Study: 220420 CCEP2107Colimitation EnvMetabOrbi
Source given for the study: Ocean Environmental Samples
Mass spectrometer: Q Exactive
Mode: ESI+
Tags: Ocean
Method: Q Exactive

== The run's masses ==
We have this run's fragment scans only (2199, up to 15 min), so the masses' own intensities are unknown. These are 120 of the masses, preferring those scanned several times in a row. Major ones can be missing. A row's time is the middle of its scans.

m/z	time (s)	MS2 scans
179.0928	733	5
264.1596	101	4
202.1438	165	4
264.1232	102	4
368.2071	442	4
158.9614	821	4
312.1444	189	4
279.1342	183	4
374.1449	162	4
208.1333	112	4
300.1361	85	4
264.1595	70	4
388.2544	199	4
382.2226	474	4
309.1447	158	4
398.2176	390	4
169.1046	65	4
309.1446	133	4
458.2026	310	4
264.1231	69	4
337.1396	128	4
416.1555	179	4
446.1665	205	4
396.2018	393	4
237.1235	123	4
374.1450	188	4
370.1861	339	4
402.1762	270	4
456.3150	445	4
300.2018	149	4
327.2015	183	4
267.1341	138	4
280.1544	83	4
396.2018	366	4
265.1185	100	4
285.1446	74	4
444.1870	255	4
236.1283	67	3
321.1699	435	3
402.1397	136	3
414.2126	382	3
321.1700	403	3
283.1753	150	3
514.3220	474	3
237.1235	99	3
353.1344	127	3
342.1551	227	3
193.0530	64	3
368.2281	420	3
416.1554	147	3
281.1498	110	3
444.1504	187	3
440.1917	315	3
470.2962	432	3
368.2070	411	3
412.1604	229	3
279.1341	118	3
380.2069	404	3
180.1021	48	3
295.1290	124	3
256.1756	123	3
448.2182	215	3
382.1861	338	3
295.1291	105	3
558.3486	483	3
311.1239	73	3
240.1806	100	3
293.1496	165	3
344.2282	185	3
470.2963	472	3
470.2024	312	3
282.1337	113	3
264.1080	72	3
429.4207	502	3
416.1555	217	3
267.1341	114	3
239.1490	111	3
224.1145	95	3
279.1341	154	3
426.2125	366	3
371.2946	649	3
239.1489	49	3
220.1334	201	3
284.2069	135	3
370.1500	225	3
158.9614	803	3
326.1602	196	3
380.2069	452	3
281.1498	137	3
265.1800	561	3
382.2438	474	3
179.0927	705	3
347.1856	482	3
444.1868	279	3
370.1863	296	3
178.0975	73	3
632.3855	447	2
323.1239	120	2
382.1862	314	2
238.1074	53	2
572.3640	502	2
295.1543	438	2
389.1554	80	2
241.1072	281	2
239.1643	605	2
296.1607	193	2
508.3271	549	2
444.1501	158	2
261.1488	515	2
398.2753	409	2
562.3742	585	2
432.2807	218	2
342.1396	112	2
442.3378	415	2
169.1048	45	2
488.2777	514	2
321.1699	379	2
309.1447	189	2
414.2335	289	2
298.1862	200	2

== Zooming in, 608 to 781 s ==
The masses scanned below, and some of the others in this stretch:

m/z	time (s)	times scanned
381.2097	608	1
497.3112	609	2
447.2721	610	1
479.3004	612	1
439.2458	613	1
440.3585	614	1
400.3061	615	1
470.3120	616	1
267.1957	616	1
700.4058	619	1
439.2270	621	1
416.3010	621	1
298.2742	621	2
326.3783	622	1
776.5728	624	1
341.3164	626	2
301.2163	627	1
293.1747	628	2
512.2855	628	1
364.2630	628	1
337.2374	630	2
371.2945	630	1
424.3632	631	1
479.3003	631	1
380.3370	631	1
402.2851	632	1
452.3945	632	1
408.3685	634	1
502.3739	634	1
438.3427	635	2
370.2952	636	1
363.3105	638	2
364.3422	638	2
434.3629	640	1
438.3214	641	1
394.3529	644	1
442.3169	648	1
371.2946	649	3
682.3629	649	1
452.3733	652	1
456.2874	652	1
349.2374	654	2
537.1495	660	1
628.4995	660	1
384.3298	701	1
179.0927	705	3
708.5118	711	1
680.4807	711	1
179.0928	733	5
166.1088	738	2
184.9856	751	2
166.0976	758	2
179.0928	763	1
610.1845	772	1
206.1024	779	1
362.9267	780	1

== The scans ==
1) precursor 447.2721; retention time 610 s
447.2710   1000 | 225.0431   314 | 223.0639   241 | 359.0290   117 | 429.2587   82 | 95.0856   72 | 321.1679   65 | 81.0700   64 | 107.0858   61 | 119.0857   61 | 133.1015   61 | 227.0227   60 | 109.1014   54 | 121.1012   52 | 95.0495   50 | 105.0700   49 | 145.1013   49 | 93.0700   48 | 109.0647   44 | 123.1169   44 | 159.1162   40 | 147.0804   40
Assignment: Composition C24H40NaO6+; not identified further. This ion alone may not settle the call.
Assigned peaks: 81.0700 C6H9+ | 93.0700 C7H9+ | 95.0495 C6H7O+ | 95.0856 C7H11+ | 105.0700 C8H9+ | 107.0858 C8H11+ | 109.0647 C7H9O+ | 109.1014 C8H13+ | 119.0857 C9H11+ | 121.1012 C9H13+ | 123.1169 C9H15+ | 133.1015 C10H13+ | 145.1013 C11H13+ | 147.0804 C10H11O+ | 159.1162 C12H15+ | 321.1679 C16H26NaO5+ | 447.2710 precursor

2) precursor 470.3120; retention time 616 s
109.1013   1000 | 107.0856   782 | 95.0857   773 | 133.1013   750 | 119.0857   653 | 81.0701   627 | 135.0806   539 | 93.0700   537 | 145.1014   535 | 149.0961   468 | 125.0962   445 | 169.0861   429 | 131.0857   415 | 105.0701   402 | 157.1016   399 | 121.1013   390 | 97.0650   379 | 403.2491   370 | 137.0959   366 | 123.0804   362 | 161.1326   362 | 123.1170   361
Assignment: C25H44NO7+; most likely C25H40O7 as [M+NH4]+. No structure assigned.
Assigned peaks: 81.0701 C6H9+ | 93.0700 C7H9+ | 95.0857 C7H11+ | 97.0650 C6H9O+ | 105.0701 C8H9+ | 107.0856 C8H11+ | 109.1013 C8H13+ | 119.0857 C9H11+ | 121.1013 C9H13+ | 123.0804 C8H11O+ | 123.1170 C9H15+ | 125.0962 C8H13O+ | 131.0857 C10H11+ | 133.1013 C10H13+ | 135.0806 C9H11O+ | 137.0959 C9H13O+ | 145.1014 C11H13+ | 149.0961 C10H13O+ | 157.1016 C12H13+ | 161.1326 C12H17+ | 169.0861 C9H13O3+ | 403.2491 C24H35O5+

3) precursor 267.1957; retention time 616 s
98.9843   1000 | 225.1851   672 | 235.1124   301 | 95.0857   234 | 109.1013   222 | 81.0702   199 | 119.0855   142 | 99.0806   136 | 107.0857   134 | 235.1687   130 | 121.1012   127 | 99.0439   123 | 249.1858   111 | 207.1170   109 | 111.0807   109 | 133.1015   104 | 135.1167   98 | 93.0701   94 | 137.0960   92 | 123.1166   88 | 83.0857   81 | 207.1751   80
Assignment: Composition C16H27O3+; not identified further.
Assigned peaks: 81.0702 C6H9+ | 83.0857 C6H11+ | 93.0701 C7H9+ | 95.0857 C7H11+ | 99.0439 C5H7O2+ | 99.0806 C6H11O+ | 107.0857 C8H11+ | 109.1013 C8H13+ | 111.0807 C7H11O+ | 119.0855 C9H11+ | 121.1012 C9H13+ | 123.1166 C9H15+ | 133.1015 C10H13+ | 135.1167 C10H15+ | 137.0960 C9H13O+ | 207.1751 C14H23O+ | 225.1851 C14H25O2+ | 235.1687 C15H23O2+ | 249.1858 C16H25O2+

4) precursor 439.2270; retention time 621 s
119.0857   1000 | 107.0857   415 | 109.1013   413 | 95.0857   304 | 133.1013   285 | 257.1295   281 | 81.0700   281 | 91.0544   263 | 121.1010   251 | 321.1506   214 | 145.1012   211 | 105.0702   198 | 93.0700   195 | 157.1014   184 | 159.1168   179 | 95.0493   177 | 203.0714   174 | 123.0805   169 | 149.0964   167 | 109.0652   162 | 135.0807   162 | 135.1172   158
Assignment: Formula candidates: C30H31O3+ 0.70. If C30H31O3+: assigned product ions: 203.0714 C12H11O3+, 159.1168 C12H15+, 157.1014 C12H13+, 149.0964 C10H13O+, 145.1012 C11H13+, 135.1172 C10H15+, 135.0807 C9H11O+, 133.1013 C10H13+, 123.0805 C8H11O+, 121.1010 C9H13+, 119.0857 C9H11+, 109.1013 C8H13+, 109.0652 C7H9O+, 107.0857 C8H11+, 105.0702 C8H9+, 95.0857 C7H11+, 95.0493 C6H7O+, 93.0700 C7H9+, 91.0544 C7H7+, 81.0700 C6H9+.

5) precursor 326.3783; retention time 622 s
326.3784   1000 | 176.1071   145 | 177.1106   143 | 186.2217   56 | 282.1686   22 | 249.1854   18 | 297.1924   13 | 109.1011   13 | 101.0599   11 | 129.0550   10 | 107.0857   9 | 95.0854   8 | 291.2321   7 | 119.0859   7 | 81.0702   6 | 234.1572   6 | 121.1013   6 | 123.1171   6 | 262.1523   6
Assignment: Tentative composition C22H48N+. The call may need more than this one scan.

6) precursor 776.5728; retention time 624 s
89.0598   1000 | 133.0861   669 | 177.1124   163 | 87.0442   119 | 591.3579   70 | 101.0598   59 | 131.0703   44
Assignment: Tentative composition C38H82NO14+.
Assigned peaks: 87.0442 C4H7O2+ | 89.0598 C4H9O2+ | 101.0598 C5H9O2+ | 131.0703 C6H11O3+ | 133.0861 C6H13O3+ | 177.1124 C8H17O4+ | 591.3579 C26H55O14+
Ranked candidates for C38H78O14 [M+NH4]+: CCCCCCCCCCCCOCCOCCOCCOCCOCCOCCOCCOCCOCCOCCOCCOCCOCCO: 0.42 | other: 0.58

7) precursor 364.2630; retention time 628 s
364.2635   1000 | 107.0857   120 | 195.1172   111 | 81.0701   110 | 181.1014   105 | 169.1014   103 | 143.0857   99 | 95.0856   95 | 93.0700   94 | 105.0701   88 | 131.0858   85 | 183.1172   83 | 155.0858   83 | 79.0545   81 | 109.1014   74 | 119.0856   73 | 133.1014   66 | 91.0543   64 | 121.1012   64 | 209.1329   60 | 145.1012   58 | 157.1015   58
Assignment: Tentative composition C25H34NO+.
Assigned peaks: 79.0545 C6H7+ | 81.0701 C6H9+ | 91.0543 C7H7+ | 93.0700 C7H9+ | 95.0856 C7H11+ | 105.0701 C8H9+ | 107.0857 C8H11+ | 109.1014 C8H13+ | 119.0856 C9H11+ | 121.1012 C9H13+ | 131.0858 C10H11+ | 133.1014 C10H13+ | 143.0857 C11H11+ | 145.1012 C11H13+ | 155.0858 C12H11+ | 157.1015 C12H13+ | 169.1014 C13H13+ | 181.1014 C14H13+ | 183.1172 C14H15+ | 195.1172 C15H15+ | 209.1329 C16H17+ | 364.2635 precursor

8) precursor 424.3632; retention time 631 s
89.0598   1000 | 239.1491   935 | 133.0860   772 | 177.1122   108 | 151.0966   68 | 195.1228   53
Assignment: [M+NH4]+ of C22H46O6; probably Laureth-5, CCCCCCCCCCCCOCCOCCOCCOCCOCCO or a near isomer.
Assigned peaks: 151.0966 C6H15O4+ | 195.1228 C8H19O5+ | 239.1491 C10H23O6+
Ranked candidates for C22H46O6 [M+NH4]+: Laureth-5, CCCCCCCCCCCCOCCOCCOCCOCCOCCO: 0.49 | CCCCCCCCCCC(C)OCCOCCOCCOCCOCCO: 0.17 | CCCCCCCCCC(CC)OCCOCCOCCOCCOCCO: 0.09 | CCCCCCCC(CCCC)OCCOCCOCCOCCOCCO: 0.04 | other: 0.21

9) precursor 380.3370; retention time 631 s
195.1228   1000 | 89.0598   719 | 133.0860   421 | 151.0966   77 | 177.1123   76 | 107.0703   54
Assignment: [M+NH4]+ of C20H42O5; a weak lead is 3,6,9,12-Tetraoxatetracosan-1-ol, CCCCCCCCCCCCOCCOCCOCCOCCO or something close to it. Likely class: Organooxygen compounds.
Assigned peaks: 107.0703 C4H11O3+ | 151.0966 C6H15O4+ | 195.1228 C8H19O5+

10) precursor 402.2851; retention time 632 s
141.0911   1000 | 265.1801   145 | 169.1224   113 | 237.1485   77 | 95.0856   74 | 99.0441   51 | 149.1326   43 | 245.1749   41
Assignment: C21H40NO6+; most likely C21H36O6 as [M+NH4]+. No structure assigned.
Assigned peaks: 95.0856 C7H11+ | 99.0441 C5H7O2+ | 141.0911 C8H13O2+ | 149.1326 C11H17+ | 169.1224 C10H17O2+ | 245.1749 C13H25O4+

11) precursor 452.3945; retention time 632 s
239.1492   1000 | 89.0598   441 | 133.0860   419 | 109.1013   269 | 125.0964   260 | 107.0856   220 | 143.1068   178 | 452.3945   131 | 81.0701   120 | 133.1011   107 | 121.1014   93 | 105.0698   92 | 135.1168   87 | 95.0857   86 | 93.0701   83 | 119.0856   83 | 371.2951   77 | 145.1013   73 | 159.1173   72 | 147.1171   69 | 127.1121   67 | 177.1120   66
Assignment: C24H54NO6+; most likely C24H50O6 as [M+NH4]+. No structure assigned.
Assigned peaks: 81.0701 C6H9+ | 93.0701 C7H9+ | 95.0857 C7H11+ | 105.0698 C8H9+ | 107.0856 C8H11+ | 109.1013 C8H13+ | 119.0856 C9H11+ | 121.1014 C9H13+ | 125.0964 C8H13O+ | 127.1121 C8H15O+ | 133.1011 C10H13+ | 135.1168 C10H15+ | 143.1068 C8H15O2+ | 145.1013 C11H13+ | 147.1171 C11H15+ | 159.1173 C12H15+ | 239.1492 C10H23O6+ | 452.3945 precursor

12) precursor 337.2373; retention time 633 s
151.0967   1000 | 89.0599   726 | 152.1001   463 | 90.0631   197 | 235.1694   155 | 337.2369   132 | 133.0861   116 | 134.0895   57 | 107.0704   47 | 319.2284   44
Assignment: C20H33O4+; most likely C20H32O4 as [M+H]+. No structure assigned.
Assigned peaks: 107.0704 C4H11O3+ | 151.0967 C6H15O4+ | 235.1694 C15H23O2+ | 337.2369 precursor

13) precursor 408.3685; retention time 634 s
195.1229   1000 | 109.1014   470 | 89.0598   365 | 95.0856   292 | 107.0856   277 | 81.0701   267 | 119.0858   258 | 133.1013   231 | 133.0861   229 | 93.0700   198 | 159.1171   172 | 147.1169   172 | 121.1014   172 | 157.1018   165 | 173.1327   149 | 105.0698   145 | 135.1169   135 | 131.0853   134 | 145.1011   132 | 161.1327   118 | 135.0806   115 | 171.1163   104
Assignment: [M+NH4]+ of C22H46O5; a weak lead is 2-[2-[2-(2-tetradecoxyethoxy)ethoxy]ethoxy]ethanol, CCCCCCCCCCCCCCOCCOCCOCCOCCO or something close to it. Likely class: Organooxygen compounds. This scan alone may not settle the call.
Assigned peaks: 81.0701 C6H9+ | 93.0700 C7H9+ | 95.0856 C7H11+ | 105.0698 C8H9+ | 107.0856 C8H11+ | 109.1014 C8H13+ | 119.0858 C9H11+ | 121.1014 C9H13+ | 131.0853 C10H11+ | 133.1013 C10H13+ | 135.0806 C9H11O+ | 135.1169 C10H15+ | 145.1011 C11H13+ | 147.1169 C11H15+ | 159.1171 C12H15+ | 161.1327 C12H17+ | 173.1327 C13H17+ | 195.1229 C8H19O5+

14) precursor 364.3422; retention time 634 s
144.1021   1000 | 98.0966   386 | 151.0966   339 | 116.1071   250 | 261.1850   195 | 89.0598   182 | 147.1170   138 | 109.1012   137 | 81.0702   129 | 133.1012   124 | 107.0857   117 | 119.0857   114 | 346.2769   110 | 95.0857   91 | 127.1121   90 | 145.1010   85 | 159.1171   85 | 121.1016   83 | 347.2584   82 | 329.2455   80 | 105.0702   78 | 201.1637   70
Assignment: Tentative composition C20H46NO4+. This scan alone may not settle the call.
Assigned peaks: 81.0702 C6H9+ | 95.0857 C7H11+ | 105.0702 C8H9+ | 107.0857 C8H11+ | 109.1012 C8H13+ | 119.0857 C9H11+ | 121.1016 C9H13+ | 127.1121 C8H15O+ | 133.1012 C10H13+ | 147.1170 C11H15+ | 151.0966 C6H15O4+

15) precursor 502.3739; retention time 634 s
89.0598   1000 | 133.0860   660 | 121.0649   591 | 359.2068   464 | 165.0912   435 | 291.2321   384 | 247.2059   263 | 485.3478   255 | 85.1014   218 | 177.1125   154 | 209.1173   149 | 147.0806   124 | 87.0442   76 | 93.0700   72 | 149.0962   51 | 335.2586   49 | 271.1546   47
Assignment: C27H52NO7+; most likely C27H48O7 as [M+NH4]+. No structure assigned. Likely class: Benzene and substituted derivatives.
Assigned peaks: 85.1014 C6H13+ | 87.0442 C4H7O2+ | 93.0700 C7H9+ | 121.0649 C8H9O+ | 147.0806 C10H11O+ | 149.0962 C10H13O+ | 165.0912 C10H13O2+ | 209.1173 C12H17O3+ | 247.2059 C17H27O+ | 271.1546 C14H23O5+ | 359.2068 C18H31O7+ | 485.3478 C27H49O7+
Ranked candidates for C27H48O7 [M+NH4]+: CCCCCCC(C)(C)c1ccc(OCCOCCOCCOCCOCCOCCO)cc1: 0.21 | CCCCCCCCCc1ccc(OCCOCCOCCOCCOCCOCCO)cc1: 0.14 | other: 0.65

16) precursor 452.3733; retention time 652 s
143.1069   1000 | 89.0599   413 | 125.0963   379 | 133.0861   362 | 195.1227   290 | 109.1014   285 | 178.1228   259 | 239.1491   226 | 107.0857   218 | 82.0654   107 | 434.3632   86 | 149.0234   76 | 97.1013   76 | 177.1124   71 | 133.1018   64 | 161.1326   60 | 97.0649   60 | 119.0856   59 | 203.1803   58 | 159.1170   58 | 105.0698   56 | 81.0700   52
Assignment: Tentative composition C27H50NO4+.
Assigned peaks: 81.0700 C6H9+ | 97.0649 C6H9O+ | 97.1013 C7H13+ | 105.0698 C8H9+ | 107.0857 C8H11+ | 109.1014 C8H13+ | 119.0856 C9H11+ | 125.0963 C8H13O+ | 133.1018 C10H13+ | 143.1069 C8H15O2+ | 149.0234 C8H5O3+ | 159.1170 C12H15+ | 161.1326 C12H17+ | 178.1228 C11H16NO+ | 203.1803 C15H23+ | 434.3632 C27H48NO3+

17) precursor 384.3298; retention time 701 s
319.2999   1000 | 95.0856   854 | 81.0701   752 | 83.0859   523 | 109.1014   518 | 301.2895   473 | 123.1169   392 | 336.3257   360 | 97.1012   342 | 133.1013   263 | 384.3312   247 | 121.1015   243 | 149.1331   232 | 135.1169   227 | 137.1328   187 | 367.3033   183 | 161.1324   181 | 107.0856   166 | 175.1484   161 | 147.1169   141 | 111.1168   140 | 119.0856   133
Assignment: C23H46NOS+; most likely C23H45NOS as [M+H]+. No structure assigned.
Assigned peaks: 81.0701 C6H9+ | 83.0859 C6H11+ | 95.0856 C7H11+ | 97.1012 C7H13+ | 107.0856 C8H11+ | 109.1014 C8H13+ | 111.1168 C8H15+ | 119.0856 C9H11+ | 121.1015 C9H13+ | 123.1169 C9H15+ | 133.1013 C10H13+ | 135.1169 C10H15+ | 137.1328 C10H17+ | 147.1169 C11H15+ | 149.1331 C11H17+ | 161.1324 C12H17+ | 175.1484 C13H19+ | 301.2895 C22H37+ | 319.2999 C22H39O+ | 336.3257 C22H42NO+ | 367.3033 C23H43OS+ | 384.3312 precursor

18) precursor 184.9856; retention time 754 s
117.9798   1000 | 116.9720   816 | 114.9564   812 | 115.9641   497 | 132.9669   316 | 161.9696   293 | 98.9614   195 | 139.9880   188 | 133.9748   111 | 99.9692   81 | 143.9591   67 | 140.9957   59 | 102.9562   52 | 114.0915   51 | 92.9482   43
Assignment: Likely inorganic or metal-containing ion.

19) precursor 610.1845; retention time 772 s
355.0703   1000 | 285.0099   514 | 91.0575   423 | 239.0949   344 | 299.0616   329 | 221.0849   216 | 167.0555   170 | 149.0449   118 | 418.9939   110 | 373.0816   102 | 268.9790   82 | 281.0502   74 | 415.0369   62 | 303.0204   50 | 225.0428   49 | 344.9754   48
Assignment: Likely siloxane background ion.

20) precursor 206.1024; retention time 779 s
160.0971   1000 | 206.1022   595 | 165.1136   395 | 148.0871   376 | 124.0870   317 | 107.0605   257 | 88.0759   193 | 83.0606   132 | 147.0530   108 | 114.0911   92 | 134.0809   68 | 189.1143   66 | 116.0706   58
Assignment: C8H16NO5+; most likely C8H15NO5 as [M+H]+. No structure assigned.

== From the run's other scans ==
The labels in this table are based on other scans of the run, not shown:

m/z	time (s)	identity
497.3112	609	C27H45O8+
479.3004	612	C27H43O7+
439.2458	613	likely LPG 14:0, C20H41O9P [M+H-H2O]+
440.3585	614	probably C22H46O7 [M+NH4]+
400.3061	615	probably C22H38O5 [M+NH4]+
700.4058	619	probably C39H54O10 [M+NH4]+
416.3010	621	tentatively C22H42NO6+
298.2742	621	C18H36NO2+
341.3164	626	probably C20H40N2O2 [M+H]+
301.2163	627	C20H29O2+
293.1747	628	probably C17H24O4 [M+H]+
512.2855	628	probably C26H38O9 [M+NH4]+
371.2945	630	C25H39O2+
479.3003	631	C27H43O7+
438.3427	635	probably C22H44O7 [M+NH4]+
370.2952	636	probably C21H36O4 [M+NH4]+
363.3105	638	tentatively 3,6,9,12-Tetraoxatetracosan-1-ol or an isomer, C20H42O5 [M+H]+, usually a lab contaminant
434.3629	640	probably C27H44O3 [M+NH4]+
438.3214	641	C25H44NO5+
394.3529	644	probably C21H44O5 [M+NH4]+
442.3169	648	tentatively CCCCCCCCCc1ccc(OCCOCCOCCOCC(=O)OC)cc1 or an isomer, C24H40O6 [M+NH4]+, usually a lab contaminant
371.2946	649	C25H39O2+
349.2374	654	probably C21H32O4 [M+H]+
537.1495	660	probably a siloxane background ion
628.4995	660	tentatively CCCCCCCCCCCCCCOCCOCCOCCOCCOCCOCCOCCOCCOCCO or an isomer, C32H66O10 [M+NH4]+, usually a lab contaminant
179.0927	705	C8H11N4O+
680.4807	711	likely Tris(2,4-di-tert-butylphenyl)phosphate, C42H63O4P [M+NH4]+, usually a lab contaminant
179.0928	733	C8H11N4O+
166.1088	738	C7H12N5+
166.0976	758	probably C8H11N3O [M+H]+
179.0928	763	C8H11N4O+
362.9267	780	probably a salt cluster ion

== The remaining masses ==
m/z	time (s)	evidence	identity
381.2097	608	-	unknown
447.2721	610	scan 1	probably C24H40NaO6+
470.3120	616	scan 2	probably C25H40O7 [M+NH4]+
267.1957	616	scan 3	C16H27O3+
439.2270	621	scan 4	unknown
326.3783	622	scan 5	tentatively C22H48N+
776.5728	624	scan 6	tentatively C38H82NO14+
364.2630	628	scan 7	tentatively C25H34NO+
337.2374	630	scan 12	probably C20H32O4 [M+H]+
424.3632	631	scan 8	likely Laureth-5 or an isomer, C22H46O6 [M+NH4]+, usually a lab contaminant
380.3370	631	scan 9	tentatively 3,6,9,12-Tetraoxatetracosan-1-ol or an isomer, C20H42O5 [M+NH4]+, usually a lab contaminant
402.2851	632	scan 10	probably C21H36O6 [M+NH4]+
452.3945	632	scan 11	probably C24H50O6 [M+NH4]+
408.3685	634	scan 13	tentatively 2-[2-[2-(2-tetradecoxyethoxy)ethoxy]ethoxy]ethanol or an isomer, C22H46O5 [M+NH4]+, usually a lab contaminant
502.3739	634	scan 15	probably C27H48O7 [M+NH4]+
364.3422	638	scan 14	tentatively C20H46NO4+
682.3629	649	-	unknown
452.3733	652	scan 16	tentatively C27H50NO4+
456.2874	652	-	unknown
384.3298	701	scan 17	probably C23H45NOS [M+H]+
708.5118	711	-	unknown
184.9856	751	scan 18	probably an inorganic or metal-containing ion
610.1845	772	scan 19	probably a siloxane background ion
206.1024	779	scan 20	probably C8H15NO5 [M+H]+